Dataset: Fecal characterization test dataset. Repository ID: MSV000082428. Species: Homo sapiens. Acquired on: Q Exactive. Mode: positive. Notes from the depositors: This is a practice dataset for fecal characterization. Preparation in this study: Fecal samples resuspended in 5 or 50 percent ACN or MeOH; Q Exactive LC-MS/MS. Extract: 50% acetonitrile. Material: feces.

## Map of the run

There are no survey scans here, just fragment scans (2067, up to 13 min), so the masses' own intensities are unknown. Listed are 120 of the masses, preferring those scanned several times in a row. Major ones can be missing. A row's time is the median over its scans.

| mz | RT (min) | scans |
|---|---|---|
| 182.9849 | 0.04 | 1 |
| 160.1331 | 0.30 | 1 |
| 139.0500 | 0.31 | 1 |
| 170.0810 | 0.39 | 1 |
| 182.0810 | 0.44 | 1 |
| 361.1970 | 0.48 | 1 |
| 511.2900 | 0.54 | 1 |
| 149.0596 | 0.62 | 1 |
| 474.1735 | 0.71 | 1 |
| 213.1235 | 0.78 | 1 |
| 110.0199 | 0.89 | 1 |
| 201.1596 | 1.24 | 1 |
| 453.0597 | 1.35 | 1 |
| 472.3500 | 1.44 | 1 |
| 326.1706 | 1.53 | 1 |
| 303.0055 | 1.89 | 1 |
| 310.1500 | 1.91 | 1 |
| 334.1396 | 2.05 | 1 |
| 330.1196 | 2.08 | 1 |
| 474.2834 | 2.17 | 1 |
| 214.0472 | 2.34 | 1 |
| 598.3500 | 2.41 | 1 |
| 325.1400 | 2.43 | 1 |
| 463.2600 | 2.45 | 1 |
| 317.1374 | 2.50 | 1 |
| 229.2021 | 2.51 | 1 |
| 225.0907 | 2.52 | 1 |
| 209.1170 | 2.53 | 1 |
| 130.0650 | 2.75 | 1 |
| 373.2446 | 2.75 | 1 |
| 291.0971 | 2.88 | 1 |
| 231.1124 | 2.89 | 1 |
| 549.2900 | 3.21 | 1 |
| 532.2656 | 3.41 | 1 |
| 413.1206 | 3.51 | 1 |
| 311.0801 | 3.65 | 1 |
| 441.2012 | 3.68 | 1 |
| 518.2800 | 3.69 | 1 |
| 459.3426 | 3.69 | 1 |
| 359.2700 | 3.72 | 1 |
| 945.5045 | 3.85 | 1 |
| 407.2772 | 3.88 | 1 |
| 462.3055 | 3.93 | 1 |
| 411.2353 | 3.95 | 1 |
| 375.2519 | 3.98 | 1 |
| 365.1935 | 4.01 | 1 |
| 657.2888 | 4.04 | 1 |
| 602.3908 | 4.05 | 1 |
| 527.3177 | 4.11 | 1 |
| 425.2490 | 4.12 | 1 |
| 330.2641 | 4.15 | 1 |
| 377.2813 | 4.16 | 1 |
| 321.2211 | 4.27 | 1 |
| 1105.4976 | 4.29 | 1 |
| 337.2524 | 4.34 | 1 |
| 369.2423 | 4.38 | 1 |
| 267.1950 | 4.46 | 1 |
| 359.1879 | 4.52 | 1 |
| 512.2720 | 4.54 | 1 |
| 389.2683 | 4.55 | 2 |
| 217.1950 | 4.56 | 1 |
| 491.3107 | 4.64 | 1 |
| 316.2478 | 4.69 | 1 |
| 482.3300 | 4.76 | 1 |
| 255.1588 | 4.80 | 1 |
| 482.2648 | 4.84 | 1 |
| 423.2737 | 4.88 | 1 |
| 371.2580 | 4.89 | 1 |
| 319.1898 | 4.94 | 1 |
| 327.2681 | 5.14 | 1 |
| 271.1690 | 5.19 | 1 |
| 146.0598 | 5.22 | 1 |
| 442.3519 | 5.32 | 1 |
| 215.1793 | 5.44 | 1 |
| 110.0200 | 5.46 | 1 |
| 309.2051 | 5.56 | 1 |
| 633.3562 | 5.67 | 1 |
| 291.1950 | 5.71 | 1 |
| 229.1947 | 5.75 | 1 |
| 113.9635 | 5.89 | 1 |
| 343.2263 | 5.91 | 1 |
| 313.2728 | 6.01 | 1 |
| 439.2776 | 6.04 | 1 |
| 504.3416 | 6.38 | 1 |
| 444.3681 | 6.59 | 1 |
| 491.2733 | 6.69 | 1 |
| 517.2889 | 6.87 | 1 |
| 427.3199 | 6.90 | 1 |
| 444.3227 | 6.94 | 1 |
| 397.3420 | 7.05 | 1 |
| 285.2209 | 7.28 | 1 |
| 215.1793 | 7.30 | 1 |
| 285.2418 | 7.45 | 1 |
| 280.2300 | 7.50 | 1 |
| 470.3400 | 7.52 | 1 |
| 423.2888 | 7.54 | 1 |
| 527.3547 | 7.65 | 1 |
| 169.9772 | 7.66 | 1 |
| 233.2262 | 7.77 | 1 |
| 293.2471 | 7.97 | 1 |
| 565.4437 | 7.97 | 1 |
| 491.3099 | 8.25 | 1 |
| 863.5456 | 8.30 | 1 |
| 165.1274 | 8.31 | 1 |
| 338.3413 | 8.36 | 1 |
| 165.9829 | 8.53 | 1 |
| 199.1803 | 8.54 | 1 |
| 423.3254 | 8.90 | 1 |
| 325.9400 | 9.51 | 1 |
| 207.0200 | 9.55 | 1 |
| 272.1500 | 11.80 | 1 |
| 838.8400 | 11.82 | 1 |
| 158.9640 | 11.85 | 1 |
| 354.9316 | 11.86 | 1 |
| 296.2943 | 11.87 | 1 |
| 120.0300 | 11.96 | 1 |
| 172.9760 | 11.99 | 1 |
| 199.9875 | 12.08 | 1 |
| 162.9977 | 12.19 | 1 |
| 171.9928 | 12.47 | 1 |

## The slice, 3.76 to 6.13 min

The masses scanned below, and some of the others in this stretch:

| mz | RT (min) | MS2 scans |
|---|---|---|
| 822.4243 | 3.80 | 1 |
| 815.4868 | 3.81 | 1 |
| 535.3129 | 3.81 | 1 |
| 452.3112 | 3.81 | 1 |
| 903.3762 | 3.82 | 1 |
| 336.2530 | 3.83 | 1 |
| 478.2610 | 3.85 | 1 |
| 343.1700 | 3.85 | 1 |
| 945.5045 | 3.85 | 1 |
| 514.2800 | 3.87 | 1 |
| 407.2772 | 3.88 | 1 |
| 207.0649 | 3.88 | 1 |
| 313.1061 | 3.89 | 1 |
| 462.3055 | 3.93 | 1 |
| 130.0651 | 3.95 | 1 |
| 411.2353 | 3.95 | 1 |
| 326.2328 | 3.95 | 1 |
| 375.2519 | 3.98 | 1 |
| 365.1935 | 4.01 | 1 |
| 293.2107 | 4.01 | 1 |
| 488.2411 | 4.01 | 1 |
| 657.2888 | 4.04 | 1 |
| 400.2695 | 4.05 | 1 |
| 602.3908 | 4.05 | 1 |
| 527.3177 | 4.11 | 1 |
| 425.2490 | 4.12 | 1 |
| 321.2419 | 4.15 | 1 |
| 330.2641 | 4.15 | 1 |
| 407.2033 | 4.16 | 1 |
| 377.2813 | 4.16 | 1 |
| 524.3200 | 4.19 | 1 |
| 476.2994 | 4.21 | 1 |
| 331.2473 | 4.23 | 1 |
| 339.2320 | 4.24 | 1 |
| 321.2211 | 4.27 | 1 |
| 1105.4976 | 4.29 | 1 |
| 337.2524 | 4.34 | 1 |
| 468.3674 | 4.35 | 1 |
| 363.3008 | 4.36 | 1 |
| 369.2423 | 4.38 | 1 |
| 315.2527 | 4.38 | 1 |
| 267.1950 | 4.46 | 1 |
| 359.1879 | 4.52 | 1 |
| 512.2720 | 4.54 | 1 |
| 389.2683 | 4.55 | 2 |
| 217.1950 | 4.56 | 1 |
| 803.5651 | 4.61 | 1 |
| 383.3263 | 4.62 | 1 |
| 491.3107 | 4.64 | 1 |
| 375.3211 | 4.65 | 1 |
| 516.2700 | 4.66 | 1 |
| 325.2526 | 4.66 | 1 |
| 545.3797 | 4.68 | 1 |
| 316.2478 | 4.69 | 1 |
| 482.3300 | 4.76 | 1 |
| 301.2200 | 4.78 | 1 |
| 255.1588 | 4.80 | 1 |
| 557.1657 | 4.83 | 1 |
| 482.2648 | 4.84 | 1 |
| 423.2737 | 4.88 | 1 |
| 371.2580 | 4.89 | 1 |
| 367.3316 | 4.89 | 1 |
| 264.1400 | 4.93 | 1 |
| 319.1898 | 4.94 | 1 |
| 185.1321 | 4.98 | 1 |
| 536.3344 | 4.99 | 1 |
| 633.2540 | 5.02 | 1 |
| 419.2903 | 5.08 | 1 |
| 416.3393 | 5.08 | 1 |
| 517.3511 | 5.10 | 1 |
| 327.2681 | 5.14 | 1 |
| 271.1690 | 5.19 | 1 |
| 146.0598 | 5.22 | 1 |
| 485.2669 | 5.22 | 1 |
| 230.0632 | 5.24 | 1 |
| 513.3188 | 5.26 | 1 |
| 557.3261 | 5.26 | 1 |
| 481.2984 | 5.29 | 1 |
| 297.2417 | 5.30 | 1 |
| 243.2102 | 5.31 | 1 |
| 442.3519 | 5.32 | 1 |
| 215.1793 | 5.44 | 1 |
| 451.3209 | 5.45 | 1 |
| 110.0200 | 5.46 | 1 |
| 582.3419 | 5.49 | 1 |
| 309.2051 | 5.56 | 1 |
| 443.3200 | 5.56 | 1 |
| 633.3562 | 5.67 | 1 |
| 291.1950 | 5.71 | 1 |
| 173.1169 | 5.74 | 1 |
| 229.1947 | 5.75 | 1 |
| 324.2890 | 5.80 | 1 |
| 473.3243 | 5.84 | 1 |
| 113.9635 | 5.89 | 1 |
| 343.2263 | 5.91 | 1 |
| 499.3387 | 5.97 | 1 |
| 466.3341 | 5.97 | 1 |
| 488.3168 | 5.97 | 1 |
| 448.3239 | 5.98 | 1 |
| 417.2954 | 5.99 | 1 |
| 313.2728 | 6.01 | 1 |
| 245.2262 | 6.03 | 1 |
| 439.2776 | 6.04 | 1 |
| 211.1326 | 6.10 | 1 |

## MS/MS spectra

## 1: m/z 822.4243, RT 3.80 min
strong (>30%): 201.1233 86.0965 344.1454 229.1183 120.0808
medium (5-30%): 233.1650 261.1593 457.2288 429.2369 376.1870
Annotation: C38H60N7O13+; most likely C38H59N7O13 as [M+H]+. No structure assigned. Estimated probability 0.95. Class: Polypeptides.
Peak formulas, by exact mass: 261.1593 = C15H21N2O2+ | 233.1650 = C14H21N2O+ | 229.1183 = C10H17N2O4+ | 201.1233 = C9H17N2O3+ | 120.0808 = C8H10N+ | 86.0965 = C5H12N+

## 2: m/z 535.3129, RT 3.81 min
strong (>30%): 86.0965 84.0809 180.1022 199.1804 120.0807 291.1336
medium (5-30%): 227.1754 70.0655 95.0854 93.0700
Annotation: C27H43N4O7+; most likely C27H42N4O7 as [M+H]+. No structure assigned. Estimated probability 0.92.
Peak formulas, by exact mass: 291.1336 = C15H19N2O4+ | 227.1754 = C12H23N2O2+ | 199.1804 = C11H23N2O+ | 180.1022 = C10H14NO2+ | 120.0807 = C8H10N+ | 95.0854 = C7H11+ | 93.0700 = C7H9+ | 86.0965 = C5H12N+ | 84.0809 = C5H10N+ | 70.0655 = C4H8N+

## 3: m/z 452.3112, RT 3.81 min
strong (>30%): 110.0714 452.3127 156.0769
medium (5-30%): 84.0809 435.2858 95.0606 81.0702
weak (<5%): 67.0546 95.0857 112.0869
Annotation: Formula only (level 4): ion C24H42N3O5+; adduct uncertain.
Peak formulas, by exact mass: 452.3127 = precursor | 435.2858 = C24H39N2O5+ loss of NH3 | 156.0769 = C6H10N3O2+ | 110.0714 = C5H8N3+ | 95.0857 = C7H11+ | 95.0606 = C5H7N2+ | 84.0809 = C5H10N+ | 81.0702 = C6H9+ | 67.0546 = C5H7+

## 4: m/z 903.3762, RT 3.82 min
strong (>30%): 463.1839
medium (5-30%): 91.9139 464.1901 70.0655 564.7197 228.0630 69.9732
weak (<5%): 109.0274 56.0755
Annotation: Tentatively Diferuloyl putrescine, COc1cc(C=CC(=O)NCCCCNC(=O)C=Cc2ccc(O)c(OC)c2)ccc1O (C24H28N2O6, [2M+Na]+). This ion alone may not settle the call. Estimated probability 0.59.
Peak formulas, by exact mass: 228.0630 = C11H11NNaO3+ | 70.0655 = C4H8N+

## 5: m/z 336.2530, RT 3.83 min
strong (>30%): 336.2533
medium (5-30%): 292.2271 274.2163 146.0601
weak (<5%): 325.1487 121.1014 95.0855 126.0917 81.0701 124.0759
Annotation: The ion is C20H34NO3+. Estimated probability 1.00.
Peak formulas, by exact mass: 336.2533 = precursor | 292.2271 = C18H30NO2+ loss of C2H4O | 274.2163 = C18H28NO+ loss of C2H6O2 | 146.0601 = C9H8NO+ | 126.0917 = C7H12NO+ | 124.0759 = C7H10NO+ | 121.1014 = C9H13+ | 95.0855 = C7H11+ | 81.0701 = C6H9+

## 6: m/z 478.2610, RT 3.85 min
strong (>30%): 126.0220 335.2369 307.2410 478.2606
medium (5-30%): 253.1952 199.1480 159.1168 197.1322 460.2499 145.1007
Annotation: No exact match. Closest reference: (((3a,23R)-3,23-dihydroxy-24-oxocholan-24-yl)amino)ethanesulfonic acid, CC(CC(O)C(=O)NCCS(=O)(=O)O)C1CCC2C3CCC4CC(O)CCC4(C)C3CCC12C ([M+H-H2O]+ 482.2935), shifted by -4.0313 (-H4). Ion formula C26H40NO5S+. The link is tentative.
Peak formulas, by exact mass: 478.2606 = precursor | 460.2499 = C26H38NO4S+ loss of H2O | 335.2369 = C24H31O+ | 307.2410 = C23H31+ | 253.1952 = C19H25+ | 199.1480 = C15H19+ | 197.1322 = C15H17+ | 159.1168 = C12H15+ | 145.1007 = C11H13+ | 126.0220 = C2H8NO3S+

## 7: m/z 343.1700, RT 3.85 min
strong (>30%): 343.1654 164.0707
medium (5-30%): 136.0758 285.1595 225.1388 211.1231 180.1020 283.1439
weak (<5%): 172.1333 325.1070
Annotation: Fragments with one fitting formula: 172.1333 C9H18NO2+, 136.0758 C8H10NO+.

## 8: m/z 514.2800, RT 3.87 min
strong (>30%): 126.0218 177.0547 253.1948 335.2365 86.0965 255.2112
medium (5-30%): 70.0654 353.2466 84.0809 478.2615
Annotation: C26H44NO7S+; most likely C26H43NO7S as [M+H]+. No structure assigned. A better scan would help confirm this. Estimated probability 0.73.
Peak formulas, by exact mass: 478.2615 = C26H40NO5S+ loss of 2 H2O | 353.2466 = C24H33O2+ | 335.2365 = C24H31O+ | 255.2112 = C19H27+ | 253.1948 = C19H25+ | 177.0547 = C10H9O3+ | 126.0218 = C2H8NO3S+ | 86.0965 = C5H12N+ | 84.0809 = C5H10N+ | 70.0654 = C4H8N+
Possible structures for C26H43NO7S [M+H]+ (probability): CC(=CCC(=O)NCCS(=O)(=O)O)C1CCC2C3C(O)C(O)C4CC(O)CCC4(C)C3CCC12C (in silico): 12% | CC(=CCC(=O)NCCS(=O)(=O)O)C1CCC2C3C(O)CC4CC(O)CCC4(C)C3CC(O)C12C (in silico): 3% | not listed: 85%

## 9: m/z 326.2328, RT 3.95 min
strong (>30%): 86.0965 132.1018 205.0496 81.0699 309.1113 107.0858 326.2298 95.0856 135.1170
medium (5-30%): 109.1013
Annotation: Best ion formula, uncertain: C18H32NO4+. Estimated probability 0.87.
Peak formulas, by exact mass: 326.2298 = precursor | 135.1170 = C10H15+ | 132.1018 = C6H14NO2+ | 109.1013 = C8H13+ | 107.0858 = C8H11+ | 95.0856 = C7H11+ | 86.0965 = C5H12N+ | 81.0699 = C6H9+

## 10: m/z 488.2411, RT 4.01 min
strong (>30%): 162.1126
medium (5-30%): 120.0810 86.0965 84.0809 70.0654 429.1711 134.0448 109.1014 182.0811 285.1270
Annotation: Formula candidates: C30H34NO5+ 0.15. Fragments with one fitting formula: 162.1126 C7H16NO3+, 120.0810 C8H10N+, 109.1014 C8H13+, 86.0965 C5H12N+, 84.0809 C5H10N+, 70.0654 C4H8N+.

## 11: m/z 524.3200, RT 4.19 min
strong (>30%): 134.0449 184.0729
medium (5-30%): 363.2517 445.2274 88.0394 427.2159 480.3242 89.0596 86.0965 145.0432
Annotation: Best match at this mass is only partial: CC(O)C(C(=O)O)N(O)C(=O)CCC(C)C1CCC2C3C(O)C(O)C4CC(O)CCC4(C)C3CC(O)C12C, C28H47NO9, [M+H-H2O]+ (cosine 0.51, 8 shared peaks). Formula candidates: C28H46NO8+ 0.14. Fragments with one fitting formula: 89.0596 C4H9O2+, 88.0394 C3H6NO2+, 86.0965 C5H12N+.

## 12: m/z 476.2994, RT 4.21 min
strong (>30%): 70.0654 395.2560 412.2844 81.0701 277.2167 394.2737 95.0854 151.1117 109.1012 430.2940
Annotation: C27H42NO6+; most likely C27H41NO6 as [M+H]+. No structure assigned. Estimated probability 0.74.
Peak formulas, by exact mass: 430.2940 = C26H40NO4+ loss of CH2O2 | 412.2844 = C26H38NO3+ loss of CH2O2 + H2O | 394.2737 = C26H36NO2+ | 277.2167 = C18H29O2+ | 151.1117 = C10H15O+ | 109.1012 = C8H13+ | 95.0854 = C7H11+ | 81.0701 = C6H9+ | 70.0654 = C4H8N+

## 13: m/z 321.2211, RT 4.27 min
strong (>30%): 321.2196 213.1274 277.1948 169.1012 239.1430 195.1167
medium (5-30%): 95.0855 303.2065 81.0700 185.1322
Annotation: Best ion formula, uncertain: C23H29O+. Estimated probability 0.75.
Peak formulas, by exact mass: 321.2196 = precursor | 277.1948 = C21H25+ loss of C2H4O | 239.1430 = C17H19O+ loss of C6H10 | 213.1274 = C15H17O+ | 195.1167 = C15H15+ | 185.1322 = C14H17+ | 169.1012 = C13H13+ | 95.0855 = C7H11+ | 81.0700 = C6H9+
Possible structures for C23H28O [M+H]+ (probability): CC1=CC2=CCC3=C(CCC45C(=O)CCC4(C)CC=C35)C2(C)CC1: 10% | not listed: 90%

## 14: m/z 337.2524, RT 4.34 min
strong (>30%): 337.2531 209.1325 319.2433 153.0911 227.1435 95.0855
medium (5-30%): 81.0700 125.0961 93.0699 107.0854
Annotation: Best ion formula, uncertain: C24H33O+. Estimated probability 0.80.
Peak formulas, by exact mass: 337.2531 = precursor | 227.1435 = C16H19O+ | 209.1325 = C16H17+ | 125.0961 = C8H13O+ | 107.0854 = C8H11+ | 95.0855 = C7H11+ | 93.0699 = C7H9+ | 81.0700 = C6H9+

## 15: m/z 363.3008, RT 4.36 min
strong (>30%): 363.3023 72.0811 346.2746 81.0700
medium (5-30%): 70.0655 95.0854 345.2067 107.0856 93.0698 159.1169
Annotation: Best ion formula, uncertain: C22H39N2O2+. Estimated probability 0.76.
Peak formulas, by exact mass: 363.3023 = precursor | 346.2746 = C22H36NO2+ loss of NH3 | 159.1169 = C12H15+ | 107.0856 = C8H11+ | 95.0854 = C7H11+ | 93.0698 = C7H9+ | 81.0700 = C6H9+ | 72.0811 = C4H10N+ | 70.0655 = C4H8N+

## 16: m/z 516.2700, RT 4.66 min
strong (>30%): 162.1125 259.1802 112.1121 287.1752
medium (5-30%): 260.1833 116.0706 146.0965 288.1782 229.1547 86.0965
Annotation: Fragments with one fitting formula: 162.1125 C7H16NO3+, 146.0965 C10H12N+, 116.0706 C5H10NO2+, 112.1121 C7H14N+, 86.0965 C5H12N+.

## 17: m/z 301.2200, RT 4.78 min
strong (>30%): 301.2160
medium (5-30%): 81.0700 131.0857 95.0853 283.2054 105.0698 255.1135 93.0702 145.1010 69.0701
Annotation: Formula candidates: C17H33O2S+ 0.15. Fragments with one fitting formula: 95.0853 C7H11+, 93.0702 C7H9+, 81.0700 C6H9+, 69.0701 C5H9+.

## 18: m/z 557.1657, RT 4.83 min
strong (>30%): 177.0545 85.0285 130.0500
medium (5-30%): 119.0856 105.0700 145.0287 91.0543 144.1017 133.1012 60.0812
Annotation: Best ion formula, uncertain: C28H29O12+. Estimated probability 0.76.
Peak formulas, by exact mass: 177.0545 = C10H9O3+ | 145.0287 = C9H5O2+ | 133.1012 = C10H13+ | 119.0856 = C9H11+ | 105.0700 = C8H9+ | 91.0543 = C7H7+ | 85.0285 = C4H5O2+

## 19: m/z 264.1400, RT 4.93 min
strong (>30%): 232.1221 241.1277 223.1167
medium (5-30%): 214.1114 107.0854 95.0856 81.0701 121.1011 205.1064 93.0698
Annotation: Fragments with one fitting formula: 121.1011 C9H13+, 107.0854 C8H11+, 95.0856 C7H11+, 93.0698 C7H9+, 81.0701 C6H9+.

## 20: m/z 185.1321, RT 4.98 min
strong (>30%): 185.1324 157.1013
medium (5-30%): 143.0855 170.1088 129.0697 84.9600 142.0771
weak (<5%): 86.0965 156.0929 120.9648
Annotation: Losses from the precursor: C2H4 to 157.1013, C3H6 to 143.0855, C4H8 to 129.0697. Fragments with one fitting formula: 157.1013 C12H13+, 143.0855 C11H11+, 129.0697 C10H9+.

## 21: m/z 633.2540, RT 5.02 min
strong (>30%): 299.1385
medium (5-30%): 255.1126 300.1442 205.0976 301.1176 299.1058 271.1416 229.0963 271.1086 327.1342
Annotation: Best ion formula, uncertain: C33H37N4O9+. Estimated probability 0.66.
Peak formulas, by exact mass: 327.1342 = C18H19N2O4+ | 301.1176 = C16H17N2O4+ | 299.1385 = C17H19N2O3+ | 299.1058 = C21H15O2+ | 271.1086 = C15H15N2O3+ | 255.1126 = C15H15N2O2+ | 229.0963 = C13H13N2O2+ | 205.0976 = C11H13N2O2+

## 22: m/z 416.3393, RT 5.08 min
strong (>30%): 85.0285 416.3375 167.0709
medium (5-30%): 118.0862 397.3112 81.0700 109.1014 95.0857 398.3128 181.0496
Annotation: Fragments with one fitting formula: 167.0709 C9H11O3+, 118.0862 C5H12NO2+, 109.1014 C8H13+, 95.0857 C7H11+, 85.0285 C4H5O2+, 81.0700 C6H9+.

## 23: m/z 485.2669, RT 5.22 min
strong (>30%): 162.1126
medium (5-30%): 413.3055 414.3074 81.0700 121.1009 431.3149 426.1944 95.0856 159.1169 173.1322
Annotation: Formula candidates: C24H41N2O6S+ 0.11. Fragments with one fitting formula: 173.1322 C13H17+, 162.1126 C7H16NO3+, 159.1169 C12H15+, 121.1009 C9H13+, 95.0856 C7H11+, 81.0700 C6H9+.

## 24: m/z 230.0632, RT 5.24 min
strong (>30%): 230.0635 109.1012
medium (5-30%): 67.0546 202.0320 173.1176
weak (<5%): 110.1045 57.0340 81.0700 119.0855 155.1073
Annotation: Best ion formula, uncertain: C13H12NOS+. The call may need more than this one scan.

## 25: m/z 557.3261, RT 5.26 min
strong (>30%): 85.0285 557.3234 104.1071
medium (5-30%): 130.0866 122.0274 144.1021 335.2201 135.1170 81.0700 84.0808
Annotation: Fragments with one fitting formula: 144.1021 C7H14NO2+, 135.1170 C10H15+, 130.0866 C6H12NO2+, 104.1071 C5H14NO+, 85.0285 C4H5O2+, 84.0808 C5H10N+, 81.0700 C6H9+.

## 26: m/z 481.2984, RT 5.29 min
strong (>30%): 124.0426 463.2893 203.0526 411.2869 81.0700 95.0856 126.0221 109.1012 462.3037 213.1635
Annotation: C27H45O5S+; most likely C27H48O7S as [M+H-2H2O]+. No structure assigned. Estimated probability 0.84. Class: Steroids and steroid derivatives. A better scan would help confirm this.
Peak formulas, by exact mass: 463.2893 = C27H43O4S+ loss of H2O | 213.1635 = C16H21+ | 203.0526 = C12H11OS+ | 109.1012 = C8H13+ | 95.0856 = C7H11+ | 81.0700 = C6H9+

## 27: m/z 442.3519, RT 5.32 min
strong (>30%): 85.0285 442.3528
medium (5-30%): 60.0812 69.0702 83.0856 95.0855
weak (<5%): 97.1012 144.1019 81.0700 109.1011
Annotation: Lipid: CAR 18:1;O (C25H47NO5, [M+H]+). The places of the oxygens and of any double bond are not determined.
Peak formulas, by exact mass: 442.3528 = precursor | 144.1019 = C7H14NO2+ | 97.1012 = C7H13+ | 95.0855 = C7H11+ | 85.0285 = C4H5O2+ | 83.0856 = C6H11+ | 81.0700 = C6H9+ | 69.0702 = C5H9+ | 60.0812 = C3H10N+

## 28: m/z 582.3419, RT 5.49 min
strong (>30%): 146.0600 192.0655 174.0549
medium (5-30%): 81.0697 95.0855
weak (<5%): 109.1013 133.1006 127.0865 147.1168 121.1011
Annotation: The ion is C34H48NO7+. Estimated probability 0.93. Class: Steroids and steroid derivatives. A better scan would help confirm this.
Peak formulas, by exact mass: 192.0655 = C10H10NO3+ | 174.0549 = C10H8NO2+ | 147.1168 = C11H15+ | 146.0600 = C9H8NO+ | 133.1006 = C10H13+ | 121.1011 = C9H13+ | 109.1013 = C8H13+ | 95.0855 = C7H11+ | 81.0697 = C6H9+

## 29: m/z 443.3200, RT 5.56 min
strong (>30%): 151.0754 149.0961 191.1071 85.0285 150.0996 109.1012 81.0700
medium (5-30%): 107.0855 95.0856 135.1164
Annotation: Fragments with one fitting formula: 149.0961 C10H13O+, 135.1164 C10H15+, 109.1012 C8H13+, 107.0855 C8H11+, 95.0856 C7H11+, 85.0285 C4H5O2+, 81.0700 C6H9+.

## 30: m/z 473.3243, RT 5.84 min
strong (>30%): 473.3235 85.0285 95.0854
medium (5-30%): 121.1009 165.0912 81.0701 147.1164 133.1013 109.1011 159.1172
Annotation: Best ion formula, uncertain: C29H45O5+. The call may need more than this one scan. Estimated probability 0.63.
Peak formulas, by exact mass: 473.3235 = precursor | 165.0912 = C10H13O2+ | 159.1172 = C12H15+ | 147.1164 = C11H15+ | 133.1013 = C10H13+ | 121.1009 = C9H13+ | 109.1011 = C8H13+ | 95.0854 = C7H11+ | 85.0285 = C4H5O2+ | 81.0701 = C6H9+

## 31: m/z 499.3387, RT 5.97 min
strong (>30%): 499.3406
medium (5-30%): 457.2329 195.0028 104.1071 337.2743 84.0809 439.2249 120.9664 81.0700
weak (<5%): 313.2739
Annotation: Fragments with one fitting formula: 104.1071 C5H14NO+, 84.0809 C5H10N+, 81.0700 C6H9+.

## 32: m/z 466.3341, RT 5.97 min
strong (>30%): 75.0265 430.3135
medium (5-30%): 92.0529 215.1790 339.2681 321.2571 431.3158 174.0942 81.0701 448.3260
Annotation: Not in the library, but it fragments like Met-HDCA (CSCCC(NC(=O)CCC(C)C1CCC2C3CC(O)C4CC(O)CCC4(C)C3CCC12C)C(=O)O) offset by -58.0055 = -C2H2O2. That gives C27H47NO3S ([M+H]+). The scaffold is a hypothesis.
Peak formulas, by exact mass: 448.3260 = C27H46NO2S+ loss of H2O | 430.3135 = C27H44NOS+ loss of 2 H2O | 339.2681 = C24H35O+ | 321.2571 = C24H33+ | 215.1790 = C16H23+ | 174.0942 = C8H16NOS+ | 92.0529 = C3H10NS+ | 81.0701 = C6H9+ | 75.0265 = C3H7S+

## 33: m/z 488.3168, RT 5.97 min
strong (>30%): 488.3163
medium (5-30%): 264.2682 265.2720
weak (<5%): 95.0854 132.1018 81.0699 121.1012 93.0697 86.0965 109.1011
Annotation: Elutes with scan 32, and the two masses fit one molecule, C27H47NO3S, as [M+H]+ there and [M+Na]+ here. Tentatively CSCCNC(=O)CCC(C)C1CCC2C3CCC4CC(O)CCC4(C)C3CC(O)C12C or a related isomer (C27H47NO3S, [M+Na]+). Estimated probability 0.52. Class: Steroids and steroid derivatives. This ion alone may not settle the call.
Peak formulas, by exact mass: 488.3163 = precursor | 264.2682 = C18H34N+ | 132.1018 = C6H14NO2+ | 121.1012 = C9H13+ | 109.1011 = C8H13+ | 95.0854 = C7H11+ | 93.0697 = C7H9+ | 86.0965 = C5H12N+ | 81.0699 = C6H9+

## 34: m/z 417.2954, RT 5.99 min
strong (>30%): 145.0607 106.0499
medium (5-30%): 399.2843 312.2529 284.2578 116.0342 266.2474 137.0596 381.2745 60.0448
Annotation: C21H41N2O6+; most likely C21H40N2O6 as [M+H]+. No structure assigned. Estimated probability 0.99. Class: Carboxylic acids and derivatives.
Peak formulas, by exact mass: 399.2843 = C21H39N2O5+ loss of H2O | 381.2745 = C21H37N2O4+ loss of 2 H2O | 312.2529 = C18H34NO3+ | 284.2578 = C17H34NO2+ | 266.2474 = C17H32NO+ | 145.0607 = C5H9N2O3+ | 137.0596 = C8H9O2+ | 116.0342 = C4H6NO3+ | 106.0499 = C3H8NO3+ | 60.0448 = C2H6NO+
Possible structures for C21H40N2O6 [M+H]+ (probability): CCCCCCCCCCCCCC(O)CC(=O)NCC(=O)NC(CO)C(=O)O (in silico): 15% | CC(C)CCCCCCCCCCC(O)CC(=O)NCC(=O)NC(CO)C(=O)O (in silico): 6% | not listed: 79%

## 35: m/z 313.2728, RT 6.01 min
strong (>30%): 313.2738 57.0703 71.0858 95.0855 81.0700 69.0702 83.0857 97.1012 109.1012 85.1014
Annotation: The ion is C19H37O3+. Estimated probability 1.00. Class: Glycerolipids.
Peak formulas, by exact mass: 313.2738 = precursor | 109.1012 = C8H13+ | 97.1012 = C7H13+ | 95.0855 = C7H11+ | 85.1014 = C6H13+ | 83.0857 = C6H11+ | 81.0700 = C6H9+ | 71.0858 = C5H11+ | 69.0702 = C5H9+ | 57.0703 = C4H9+

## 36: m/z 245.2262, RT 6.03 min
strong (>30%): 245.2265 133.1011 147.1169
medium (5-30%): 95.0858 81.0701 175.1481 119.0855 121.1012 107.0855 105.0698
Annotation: The ion is C18H29+. Estimated probability 1.00.
Peak formulas, by exact mass: 245.2265 = precursor | 175.1481 = C13H19+ loss of C5H10 | 147.1169 = C11H15+ loss of C7H14 | 133.1011 = C10H13+ | 121.1012 = C9H13+ | 119.0855 = C9H11+ | 107.0855 = C8H11+ | 105.0698 = C8H9+ | 95.0858 = C7H11+ | 81.0701 = C6H9+

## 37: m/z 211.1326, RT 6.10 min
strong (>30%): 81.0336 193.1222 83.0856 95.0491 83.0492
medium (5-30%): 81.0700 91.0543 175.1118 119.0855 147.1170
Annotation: The ion is C12H19O3+. Estimated probability 1.00.
Peak formulas, by exact mass: 193.1222 = C12H17O2+ loss of H2O | 175.1118 = C12H15O+ loss of 2 H2O | 147.1170 = C11H15+ loss of CH2O2 + H2O | 119.0855 = C9H11+ loss of C3H8O3 | 95.0491 = C6H7O+ | 91.0543 = C7H7+ | 83.0856 = C6H11+ | 83.0492 = C5H7O+ | 81.0700 = C6H9+ | 81.0336 = C5H5O+

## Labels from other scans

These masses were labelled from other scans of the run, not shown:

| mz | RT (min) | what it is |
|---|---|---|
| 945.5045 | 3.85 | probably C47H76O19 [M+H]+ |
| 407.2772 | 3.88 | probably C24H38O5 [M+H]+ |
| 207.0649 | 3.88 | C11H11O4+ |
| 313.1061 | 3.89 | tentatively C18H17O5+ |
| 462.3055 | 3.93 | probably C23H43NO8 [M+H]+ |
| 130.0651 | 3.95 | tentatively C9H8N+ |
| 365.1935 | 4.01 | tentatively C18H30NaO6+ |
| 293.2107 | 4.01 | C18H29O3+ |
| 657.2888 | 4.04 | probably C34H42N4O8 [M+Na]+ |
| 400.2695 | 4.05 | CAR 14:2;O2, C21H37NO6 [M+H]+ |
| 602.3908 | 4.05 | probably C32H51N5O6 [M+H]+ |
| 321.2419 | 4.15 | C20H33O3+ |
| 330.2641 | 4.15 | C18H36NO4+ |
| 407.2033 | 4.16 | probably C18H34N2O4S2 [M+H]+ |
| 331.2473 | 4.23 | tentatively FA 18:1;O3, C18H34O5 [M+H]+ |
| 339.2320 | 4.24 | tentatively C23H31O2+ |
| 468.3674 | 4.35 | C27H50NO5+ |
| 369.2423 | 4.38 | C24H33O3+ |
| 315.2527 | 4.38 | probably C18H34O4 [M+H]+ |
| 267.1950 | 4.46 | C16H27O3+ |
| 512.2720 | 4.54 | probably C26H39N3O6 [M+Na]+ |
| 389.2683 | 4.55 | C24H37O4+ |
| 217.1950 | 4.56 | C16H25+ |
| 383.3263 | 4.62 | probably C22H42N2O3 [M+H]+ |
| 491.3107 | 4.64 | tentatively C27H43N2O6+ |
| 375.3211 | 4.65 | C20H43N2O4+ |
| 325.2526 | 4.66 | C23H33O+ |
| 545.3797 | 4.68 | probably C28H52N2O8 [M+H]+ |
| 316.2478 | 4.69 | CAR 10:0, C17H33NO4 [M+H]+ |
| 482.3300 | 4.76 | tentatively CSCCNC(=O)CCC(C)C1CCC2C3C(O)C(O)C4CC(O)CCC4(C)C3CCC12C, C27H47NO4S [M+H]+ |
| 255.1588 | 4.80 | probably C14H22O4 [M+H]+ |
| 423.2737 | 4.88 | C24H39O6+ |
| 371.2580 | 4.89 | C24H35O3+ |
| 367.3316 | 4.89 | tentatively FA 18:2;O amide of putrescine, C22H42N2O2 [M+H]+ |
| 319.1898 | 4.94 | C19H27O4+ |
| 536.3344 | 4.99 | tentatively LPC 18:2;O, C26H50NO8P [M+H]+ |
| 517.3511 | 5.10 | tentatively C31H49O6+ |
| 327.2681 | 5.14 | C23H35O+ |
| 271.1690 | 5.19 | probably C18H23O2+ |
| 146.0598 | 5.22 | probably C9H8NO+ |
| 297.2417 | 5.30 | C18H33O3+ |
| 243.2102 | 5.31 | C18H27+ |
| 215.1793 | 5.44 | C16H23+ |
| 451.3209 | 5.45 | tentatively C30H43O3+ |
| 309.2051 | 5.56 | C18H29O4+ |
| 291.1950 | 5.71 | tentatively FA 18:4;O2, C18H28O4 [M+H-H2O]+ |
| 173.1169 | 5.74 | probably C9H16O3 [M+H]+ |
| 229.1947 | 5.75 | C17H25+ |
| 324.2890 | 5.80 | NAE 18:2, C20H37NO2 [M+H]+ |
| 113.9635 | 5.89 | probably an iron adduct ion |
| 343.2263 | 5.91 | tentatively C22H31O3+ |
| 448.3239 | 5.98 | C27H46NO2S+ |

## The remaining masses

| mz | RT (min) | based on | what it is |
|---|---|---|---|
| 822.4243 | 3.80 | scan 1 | probably C38H59N7O13 [M+H]+ |
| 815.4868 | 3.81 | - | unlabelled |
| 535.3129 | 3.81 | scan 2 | probably C27H42N4O7 [M+H]+ |
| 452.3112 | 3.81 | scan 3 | C24H42N3O5+ |
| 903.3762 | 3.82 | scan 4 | tentatively Diferuloyl putrescine, C24H28N2O6 [2M+Na]+ |
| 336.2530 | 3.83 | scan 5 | C20H34NO3+ |
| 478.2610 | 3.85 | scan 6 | C26H40NO5S+ |
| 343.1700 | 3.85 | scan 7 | unlabelled |
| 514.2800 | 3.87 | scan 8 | probably C26H43NO7S [M+H]+ |
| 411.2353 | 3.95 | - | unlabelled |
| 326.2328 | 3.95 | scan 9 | tentatively C18H32NO4+ |
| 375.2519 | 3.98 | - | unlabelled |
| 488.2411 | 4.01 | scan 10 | unlabelled |
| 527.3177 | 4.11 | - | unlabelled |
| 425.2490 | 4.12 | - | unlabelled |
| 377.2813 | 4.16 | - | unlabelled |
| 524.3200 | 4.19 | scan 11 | unlabelled |
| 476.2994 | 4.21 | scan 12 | probably C27H41NO6 [M+H]+ |
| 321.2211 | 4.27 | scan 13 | tentatively C23H29O+ |
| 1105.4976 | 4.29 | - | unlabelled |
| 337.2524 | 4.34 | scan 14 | tentatively C24H33O+ |
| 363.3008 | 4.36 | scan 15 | tentatively C22H39N2O2+ |
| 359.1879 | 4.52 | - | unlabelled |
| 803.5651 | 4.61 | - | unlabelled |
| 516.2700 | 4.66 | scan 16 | unlabelled |
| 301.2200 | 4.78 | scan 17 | unlabelled |
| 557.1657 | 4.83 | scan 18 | tentatively C28H29O12+ |
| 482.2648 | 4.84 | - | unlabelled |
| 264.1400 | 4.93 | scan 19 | unlabelled |
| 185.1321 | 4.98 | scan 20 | unlabelled |
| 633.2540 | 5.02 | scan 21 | tentatively C33H37N4O9+ |
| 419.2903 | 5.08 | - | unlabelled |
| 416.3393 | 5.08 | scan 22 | unlabelled |
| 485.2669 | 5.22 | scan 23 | unlabelled |
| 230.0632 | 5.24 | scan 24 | tentatively C13H12NOS+ |
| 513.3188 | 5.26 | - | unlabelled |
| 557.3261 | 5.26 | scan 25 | unlabelled |
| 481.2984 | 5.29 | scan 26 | probably C27H48O7S [M+H-2H2O]+ |
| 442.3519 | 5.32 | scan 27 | CAR 18:1;O, C25H47NO5 [M+H]+ |
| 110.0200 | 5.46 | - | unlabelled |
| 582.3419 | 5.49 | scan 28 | probably C34H48NO7+ |
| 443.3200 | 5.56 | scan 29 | unlabelled |
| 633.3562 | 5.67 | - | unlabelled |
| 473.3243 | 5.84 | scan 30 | tentatively C29H45O5+ |
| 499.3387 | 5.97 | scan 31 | unlabelled |
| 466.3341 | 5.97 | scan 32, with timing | probably [M+H]+ of the molecule that gives 488.3168 (C27H47NO3S) |
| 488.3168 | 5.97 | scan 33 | tentatively CSCCNC(=O)CCC(C)C1CCC2C3CCC4CC(O)CCC4(C)C3CC(O)C12C or an isomer, C27H47NO3S [M+Na]+ |
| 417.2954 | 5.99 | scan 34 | probably C21H40N2O6 [M+H]+ |
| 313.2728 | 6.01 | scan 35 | C19H37O3+ |
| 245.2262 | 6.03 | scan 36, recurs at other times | C18H29+ (perhaps background, or a peak's tail) |
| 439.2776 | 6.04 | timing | probably [M+Na]+ of the molecule that gives 417.2954 (C21H40N2O6) |
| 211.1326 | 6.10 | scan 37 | C12H19O3+ |

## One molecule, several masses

- At 5.97 min, 2 masses probably come from one molecule, tentatively CSCCNC(=O)CCC(C)C1CCC2C3CCC4CC(O)CCC4(C)C3CC(O)C12C or an isomer (C27H47NO3S): 488.3168 [M+Na]+ and 466.3341 [M+H]+.
- At 5.99 min, 2 masses probably come from one molecule, C21H40N2O6: 417.2954 [M+H]+ and 439.2776 [M+Na]+.